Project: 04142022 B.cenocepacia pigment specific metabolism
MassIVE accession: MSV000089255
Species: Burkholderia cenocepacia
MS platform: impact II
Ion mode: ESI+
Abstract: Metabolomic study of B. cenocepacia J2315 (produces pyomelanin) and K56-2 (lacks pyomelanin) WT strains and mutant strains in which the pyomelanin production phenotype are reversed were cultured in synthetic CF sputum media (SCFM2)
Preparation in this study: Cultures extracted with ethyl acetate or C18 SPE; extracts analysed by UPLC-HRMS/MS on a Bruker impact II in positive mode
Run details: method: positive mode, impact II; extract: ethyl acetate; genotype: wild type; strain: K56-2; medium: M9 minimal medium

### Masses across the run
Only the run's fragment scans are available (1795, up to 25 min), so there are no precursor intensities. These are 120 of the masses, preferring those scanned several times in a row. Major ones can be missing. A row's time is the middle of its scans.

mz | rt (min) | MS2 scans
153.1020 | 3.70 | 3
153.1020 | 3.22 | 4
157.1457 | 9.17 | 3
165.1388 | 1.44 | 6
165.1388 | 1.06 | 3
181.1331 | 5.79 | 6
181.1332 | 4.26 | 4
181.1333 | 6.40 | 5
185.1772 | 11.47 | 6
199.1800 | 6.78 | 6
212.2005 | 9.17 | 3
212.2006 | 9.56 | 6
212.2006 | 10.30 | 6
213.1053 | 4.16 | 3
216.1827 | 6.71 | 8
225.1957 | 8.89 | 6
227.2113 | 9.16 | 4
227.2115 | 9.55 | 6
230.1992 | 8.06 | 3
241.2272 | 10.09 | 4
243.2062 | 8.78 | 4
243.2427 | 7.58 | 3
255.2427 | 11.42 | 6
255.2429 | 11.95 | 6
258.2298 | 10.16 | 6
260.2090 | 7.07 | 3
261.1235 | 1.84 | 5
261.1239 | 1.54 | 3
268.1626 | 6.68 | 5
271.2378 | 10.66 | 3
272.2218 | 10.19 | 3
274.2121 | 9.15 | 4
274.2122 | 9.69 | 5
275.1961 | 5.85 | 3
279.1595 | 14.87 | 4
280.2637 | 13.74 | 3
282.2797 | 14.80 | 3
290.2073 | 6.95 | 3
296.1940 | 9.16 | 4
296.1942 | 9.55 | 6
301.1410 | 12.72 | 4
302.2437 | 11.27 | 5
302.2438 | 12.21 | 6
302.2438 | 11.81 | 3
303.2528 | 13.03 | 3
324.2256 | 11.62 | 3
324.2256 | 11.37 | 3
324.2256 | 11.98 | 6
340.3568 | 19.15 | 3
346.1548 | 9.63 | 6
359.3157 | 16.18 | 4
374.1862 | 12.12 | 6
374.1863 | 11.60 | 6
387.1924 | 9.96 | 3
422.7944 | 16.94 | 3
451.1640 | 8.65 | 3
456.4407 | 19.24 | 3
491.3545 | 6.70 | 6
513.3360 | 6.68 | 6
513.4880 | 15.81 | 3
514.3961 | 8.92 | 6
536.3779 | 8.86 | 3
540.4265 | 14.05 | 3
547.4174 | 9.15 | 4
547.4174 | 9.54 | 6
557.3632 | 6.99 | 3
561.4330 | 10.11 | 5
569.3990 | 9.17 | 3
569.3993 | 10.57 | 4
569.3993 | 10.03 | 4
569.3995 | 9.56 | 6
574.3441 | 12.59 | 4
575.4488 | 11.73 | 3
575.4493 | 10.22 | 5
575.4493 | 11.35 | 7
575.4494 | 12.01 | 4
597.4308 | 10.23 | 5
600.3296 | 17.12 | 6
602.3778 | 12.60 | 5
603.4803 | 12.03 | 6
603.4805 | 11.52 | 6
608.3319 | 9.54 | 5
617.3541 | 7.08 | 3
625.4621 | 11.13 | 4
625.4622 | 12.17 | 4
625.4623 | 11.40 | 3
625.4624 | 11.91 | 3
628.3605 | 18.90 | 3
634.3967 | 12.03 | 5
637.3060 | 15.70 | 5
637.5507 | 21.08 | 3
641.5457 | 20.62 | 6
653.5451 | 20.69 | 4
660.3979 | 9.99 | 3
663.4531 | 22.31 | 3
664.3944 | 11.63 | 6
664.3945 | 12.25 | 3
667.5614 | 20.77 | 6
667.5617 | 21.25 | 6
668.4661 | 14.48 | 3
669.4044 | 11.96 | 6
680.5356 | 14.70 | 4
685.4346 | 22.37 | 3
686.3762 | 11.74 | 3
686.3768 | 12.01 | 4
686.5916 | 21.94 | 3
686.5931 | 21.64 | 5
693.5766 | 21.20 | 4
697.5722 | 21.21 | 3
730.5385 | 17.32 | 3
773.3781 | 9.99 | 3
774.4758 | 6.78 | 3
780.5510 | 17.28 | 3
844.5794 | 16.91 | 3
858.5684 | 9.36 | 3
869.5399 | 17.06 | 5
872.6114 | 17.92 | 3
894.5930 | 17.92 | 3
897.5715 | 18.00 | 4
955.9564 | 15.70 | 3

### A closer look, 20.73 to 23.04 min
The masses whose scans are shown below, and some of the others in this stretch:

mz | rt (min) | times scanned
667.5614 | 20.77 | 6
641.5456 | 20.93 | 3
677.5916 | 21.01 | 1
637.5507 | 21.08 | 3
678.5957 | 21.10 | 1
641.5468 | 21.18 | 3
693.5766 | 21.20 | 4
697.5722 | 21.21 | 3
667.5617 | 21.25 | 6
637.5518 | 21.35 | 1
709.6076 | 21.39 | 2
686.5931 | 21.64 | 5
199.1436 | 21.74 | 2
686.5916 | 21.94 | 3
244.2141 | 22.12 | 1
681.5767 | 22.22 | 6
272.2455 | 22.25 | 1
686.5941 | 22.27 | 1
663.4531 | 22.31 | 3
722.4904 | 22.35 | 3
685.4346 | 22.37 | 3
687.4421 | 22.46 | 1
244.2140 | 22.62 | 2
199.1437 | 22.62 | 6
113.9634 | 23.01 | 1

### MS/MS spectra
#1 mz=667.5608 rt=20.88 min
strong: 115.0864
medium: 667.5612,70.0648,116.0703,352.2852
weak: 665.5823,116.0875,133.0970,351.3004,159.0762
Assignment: Likely formula C39H74N2O6 ([M+H]+, ion C39H75N2O6+). Confidence 0.87.
Chance of each structure for C39H74N2O6 [M+H]+:
- CCCCCCC=CCCCCCCCC(O)CC(=O)OC(CCCCCCCCCCCCC)CC(=O)NC(CCCN)C(=O)O (in silico), p=0.11
- something else, p=0.89
Annotated peaks:
- m/z 667.5612 C39H75N2O6+ precursor
- m/z 352.2852 C21H38NO3+
- m/z 351.3004 C21H39N2O2+
- m/z 159.0762 C6H11N2O3+
- m/z 133.0970 C5H13N2O2+
- m/z 116.0703 C5H10NO2+
- m/z 115.0864 C5H11N2O+
- m/z 70.0648 C4H8N+

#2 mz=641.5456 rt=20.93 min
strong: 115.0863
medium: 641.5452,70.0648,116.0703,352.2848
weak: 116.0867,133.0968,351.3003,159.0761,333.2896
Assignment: Likely formula C37H72N2O6 ([M+H]+, ion C37H73N2O6+). Confidence 0.83.
Annotated peaks:
- m/z 641.5452 C37H73N2O6+ precursor
- m/z 352.2848 C21H38NO3+
- m/z 351.3003 C21H39N2O2+
- m/z 333.2896 C21H37N2O+
- m/z 159.0761 C6H11N2O3+
- m/z 133.0968 C5H13N2O2+
- m/z 116.0703 C5H10NO2+
- m/z 115.0863 C5H11N2O+
- m/z 70.0648 C4H8N+

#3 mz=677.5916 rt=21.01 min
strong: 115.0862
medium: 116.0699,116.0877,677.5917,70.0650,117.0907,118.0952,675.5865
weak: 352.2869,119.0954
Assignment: By mass alone: 116.0699 C5H10NO2+, 115.0862 C5H11N2O+, 70.0650 C4H8N+. Possible markers: 70.0650 (proline immonium).

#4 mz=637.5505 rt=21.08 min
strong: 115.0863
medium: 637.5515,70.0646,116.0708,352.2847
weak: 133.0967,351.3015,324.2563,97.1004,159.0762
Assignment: Likely formula C38H72N2O5 ([M+H]+, ion C38H73N2O5+). Confidence 0.94.
Chance of each structure for C38H72N2O5 [M+H]+:
- CCCCCCCCC=CCCCCCCCC(=O)OC(CCCCCCC)CCCCCCC(=O)NC(CCCN)C(=O)O, p=0.12
- CCCCCCC=CCCCCCCCC(=O)OC(CCCCCCCC)CCCCCCCC(=O)NC(CCCN)C(=O)O, p=0.04
- CCCCCCCCC=CCCCCCCCC(=O)OC(CCCCCCCCCCCC)CC(=O)NC(CCCN)C(=O)O (in silico), p=0.04
- CCCCCCCCC=CCCCCCCCCCC(=O)OC(CCCCCC)CCCCCC(=O)NC(CCCN)C(=O)O, p=0.03
- something else, p=0.77
Annotated peaks:
- m/z 637.5515 C38H73N2O5+ precursor
- m/z 352.2847 C21H38NO3+
- m/z 351.3015 C21H39N2O2+
- m/z 133.0967 C5H13N2O2+
- m/z 116.0708 C5H10NO2+
- m/z 115.0863 C5H11N2O+
- m/z 97.1004 C7H13+
- m/z 70.0646 C4H8N+

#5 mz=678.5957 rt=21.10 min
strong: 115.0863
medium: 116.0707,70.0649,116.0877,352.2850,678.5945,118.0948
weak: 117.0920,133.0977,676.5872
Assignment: By mass alone: 117.0920 C6H13O2+, 116.0707 C5H10NO2+, 115.0863 C5H11N2O+, 70.0649 C4H8N+. Possible markers: 70.0649 (proline immonium).

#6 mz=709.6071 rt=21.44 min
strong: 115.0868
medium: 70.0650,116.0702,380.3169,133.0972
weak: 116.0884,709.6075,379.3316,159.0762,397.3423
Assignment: Ion formula probably C42H81N2O6+. Confidence 0.65.
Chance of each structure for C42H80N2O6 [M+H]+:
- CCCCCCCCCCCCCCCC(CC(=O)NC(CCCN)C(=O)O)OC(=O)CC(O)CCCCCCCC1CC1CCCCCC, p=0.44
- something else, p=0.56
Annotated peaks:
- m/z 709.6075 C42H81N2O6+ precursor
- m/z 397.3423 C23H45N2O3+
- m/z 380.3169 C23H42NO3+
- m/z 379.3316 C23H43N2O2+
- m/z 159.0762 C6H11N2O3+
- m/z 133.0972 C5H13N2O2+
- m/z 116.0702 C5H10NO2+
- m/z 115.0868 C5H11N2O+
- m/z 70.0650 C4H8N+

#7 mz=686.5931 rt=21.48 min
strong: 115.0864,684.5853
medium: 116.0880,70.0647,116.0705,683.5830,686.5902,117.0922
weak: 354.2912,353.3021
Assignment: By mass alone: 116.0705 C5H10NO2+, 115.0864 C5H11N2O+, 70.0647 C4H8N+. Possible markers: 70.0647 (proline immonium).

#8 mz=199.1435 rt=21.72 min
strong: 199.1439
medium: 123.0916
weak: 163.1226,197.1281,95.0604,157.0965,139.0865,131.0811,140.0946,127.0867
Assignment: Likely formula C10H18N2O2 ([M+H]+, ion C10H19N2O2+). Confidence 0.86.
Chance of each structure for C10H18N2O2 [M+H]+:
- Cc1c(C(C)C)n(O)c(C(C)C)[n+]1[O-], p=0.07
- CC1CC(=NO)C(C(C)C)CC1=NO, p=0.04
- something else, p=0.89
Annotated peaks:
- m/z 199.1439 C10H19N2O2+ precursor
- m/z 163.1226 C10H15N2+
- m/z 157.0965 C7H13N2O2+
- m/z 139.0865 C7H11N2O+
- m/z 131.0811 C5H11N2O2+
- m/z 127.0867 C6H11N2O+
- m/z 123.0916 C7H11N2+
- m/z 95.0604 C5H7N2+

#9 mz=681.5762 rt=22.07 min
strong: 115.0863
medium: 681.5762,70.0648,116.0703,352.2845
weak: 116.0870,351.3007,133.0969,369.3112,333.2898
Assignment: [M+H]+ of C40H76N2O6; a weak lead is CCCCCCCCCCCCCC(CC(=O)NC(CCCN)C(=O)O)OC(=O)CC(O)CCCCCCCC1CC1CCCCCC or something close to it. Confidence 0.53. Class: Carboxylic acids and derivatives.
Annotated peaks:
- m/z 681.5762 C40H77N2O6+ precursor
- m/z 369.3112 C21H41N2O3+
- m/z 352.2845 C21H38NO3+
- m/z 351.3007 C21H39N2O2+
- m/z 333.2898 C21H37N2O+
- m/z 133.0969 C5H13N2O2+
- m/z 116.0703 C5H10NO2+
- m/z 115.0863 C5H11N2O+
- m/z 70.0648 C4H8N+

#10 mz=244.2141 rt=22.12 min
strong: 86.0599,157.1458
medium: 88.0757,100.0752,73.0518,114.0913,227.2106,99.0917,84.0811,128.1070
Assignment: Tentative formulas, best first: C11H26N5O+, score 0.21. By mass alone: 99.0917 C5H11N2+.

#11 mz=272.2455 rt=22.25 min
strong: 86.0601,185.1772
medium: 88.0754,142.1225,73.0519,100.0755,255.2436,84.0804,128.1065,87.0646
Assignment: Not annotated.

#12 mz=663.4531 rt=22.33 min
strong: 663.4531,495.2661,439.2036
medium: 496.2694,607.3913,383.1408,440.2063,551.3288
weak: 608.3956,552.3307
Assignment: C42H63O4P, seen as [M+H]+. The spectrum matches Tris(2,4-di-tert-butylphenyl)phosphate, CC(C)(C)c1ccc(OP(=O)(Oc2ccc(C(C)(C)C)cc2C(C)(C)C)Oc2ccc(C(C)(C)C)cc2C(C)(C)C)c(C(C)(C)C)c1 (MSI level 2). Stereochemistry is not determined.
Annotated peaks:
- m/z 663.4531 C42H64O4P+ precursor
- m/z 607.3913 C38H56O4P+
- m/z 551.3288 C34H48O4P+
- m/z 495.2661 C30H40O4P+
- m/z 439.2036 C26H32O4P+
- m/z 383.1408 C22H24O4P+

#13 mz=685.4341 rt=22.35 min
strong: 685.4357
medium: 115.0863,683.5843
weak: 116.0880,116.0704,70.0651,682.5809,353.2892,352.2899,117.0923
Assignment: Elutes with scan 12, and the two masses fit one molecule, C42H63O4P, as [M+H]+ there and [M+Na]+ here. Without that clue: By mass alone: 116.0704 C5H10NO2+, 115.0863 C5H11N2O+, 70.0651 C4H8N+. Possible markers: 70.0651 (proline immonium).

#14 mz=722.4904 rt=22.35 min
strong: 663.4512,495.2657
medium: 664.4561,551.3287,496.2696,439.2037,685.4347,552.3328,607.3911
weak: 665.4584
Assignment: Ion formula probably C44H69NO5P+. Confidence 0.58.
Annotated peaks:
- m/z 663.4512 C42H64O4P+
- m/z 607.3911 C38H56O4P+
- m/z 551.3287 C34H48O4P+
- m/z 495.2657 C30H40O4P+
- m/z 439.2037 C26H32O4P+

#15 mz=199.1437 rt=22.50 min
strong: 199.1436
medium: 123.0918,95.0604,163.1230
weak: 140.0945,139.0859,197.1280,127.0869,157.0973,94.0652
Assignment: Ion formula probably C10H19N2O2+. Confidence 0.76.
Annotated peaks:
- m/z 199.1436 C10H19N2O2+ precursor
- m/z 163.1230 C10H15N2+
- m/z 157.0973 C7H13N2O2+
- m/z 139.0859 C7H11N2O+
- m/z 127.0869 C6H11N2O+
- m/z 123.0918 C7H11N2+
- m/z 95.0604 C5H7N2+
- m/z 94.0652 C6H8N+

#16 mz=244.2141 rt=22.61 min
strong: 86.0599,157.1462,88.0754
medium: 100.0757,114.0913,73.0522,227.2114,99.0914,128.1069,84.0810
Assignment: Tentative formulas, best first: C11H26N5O+, score 0.21. By mass alone: 99.0914 C5H11N2+.

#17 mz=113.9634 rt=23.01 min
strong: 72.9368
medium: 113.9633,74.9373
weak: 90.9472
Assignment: Reads as inorganic or metal-containing ion. Confidence 0.80.

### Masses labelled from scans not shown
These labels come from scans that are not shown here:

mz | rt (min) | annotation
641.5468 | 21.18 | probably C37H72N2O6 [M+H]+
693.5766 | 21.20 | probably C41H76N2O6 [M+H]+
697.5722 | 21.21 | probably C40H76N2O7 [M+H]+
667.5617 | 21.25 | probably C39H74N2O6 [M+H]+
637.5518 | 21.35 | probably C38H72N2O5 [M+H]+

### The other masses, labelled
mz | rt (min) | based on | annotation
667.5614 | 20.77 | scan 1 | probably C39H74N2O6 [M+H]+
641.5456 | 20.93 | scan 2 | probably C37H72N2O6 [M+H]+
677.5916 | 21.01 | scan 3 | no label
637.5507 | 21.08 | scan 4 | probably C38H72N2O5 [M+H]+
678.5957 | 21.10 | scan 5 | no label
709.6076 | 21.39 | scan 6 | tentatively C42H81N2O6+
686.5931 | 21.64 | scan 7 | no label
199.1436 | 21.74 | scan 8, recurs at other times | probably C10H18N2O2 [M+H]+ (perhaps background, or a peak's tail)
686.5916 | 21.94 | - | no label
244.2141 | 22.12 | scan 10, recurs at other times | no label (perhaps background, or a peak's tail)
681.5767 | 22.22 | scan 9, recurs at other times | tentatively CCCCCCCCCCCCCC(CC(=O)NC(CCCN)C(=O)O)OC(=O)CC(O)CCCCCCCC1CC1CCCCCC or an isomer, C40H76N2O6 [M+H]+ (perhaps background, or a peak's tail)
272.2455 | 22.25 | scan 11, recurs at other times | no label (perhaps background, or a peak's tail)
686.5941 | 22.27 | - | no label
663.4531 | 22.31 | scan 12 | putatively Tris(2,4-di-tert-butylphenyl)phosphate, C42H63O4P [M+H]+, usually a lab contaminant
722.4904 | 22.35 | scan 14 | tentatively C44H69NO5P+
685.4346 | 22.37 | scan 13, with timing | probably [M+Na]+ of the molecule that gives 663.4531 (putatively Tris(2,4-di-tert-butylphenyl)phosphate), usually a lab contaminant
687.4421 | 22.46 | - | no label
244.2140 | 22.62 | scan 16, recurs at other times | no label (perhaps background, or a peak's tail)
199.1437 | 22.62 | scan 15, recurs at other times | tentatively C10H19N2O2+ (perhaps background, or a peak's tail)
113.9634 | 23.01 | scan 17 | probably an inorganic or metal-containing ion

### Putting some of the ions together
- At 22.31 min, 2 masses probably come from one molecule, putatively Tris(2,4-di-tert-butylphenyl)phosphate (C42H63O4P), usually a lab contaminant: 663.4531 [M+H]+ and 685.4346 [M+Na]+.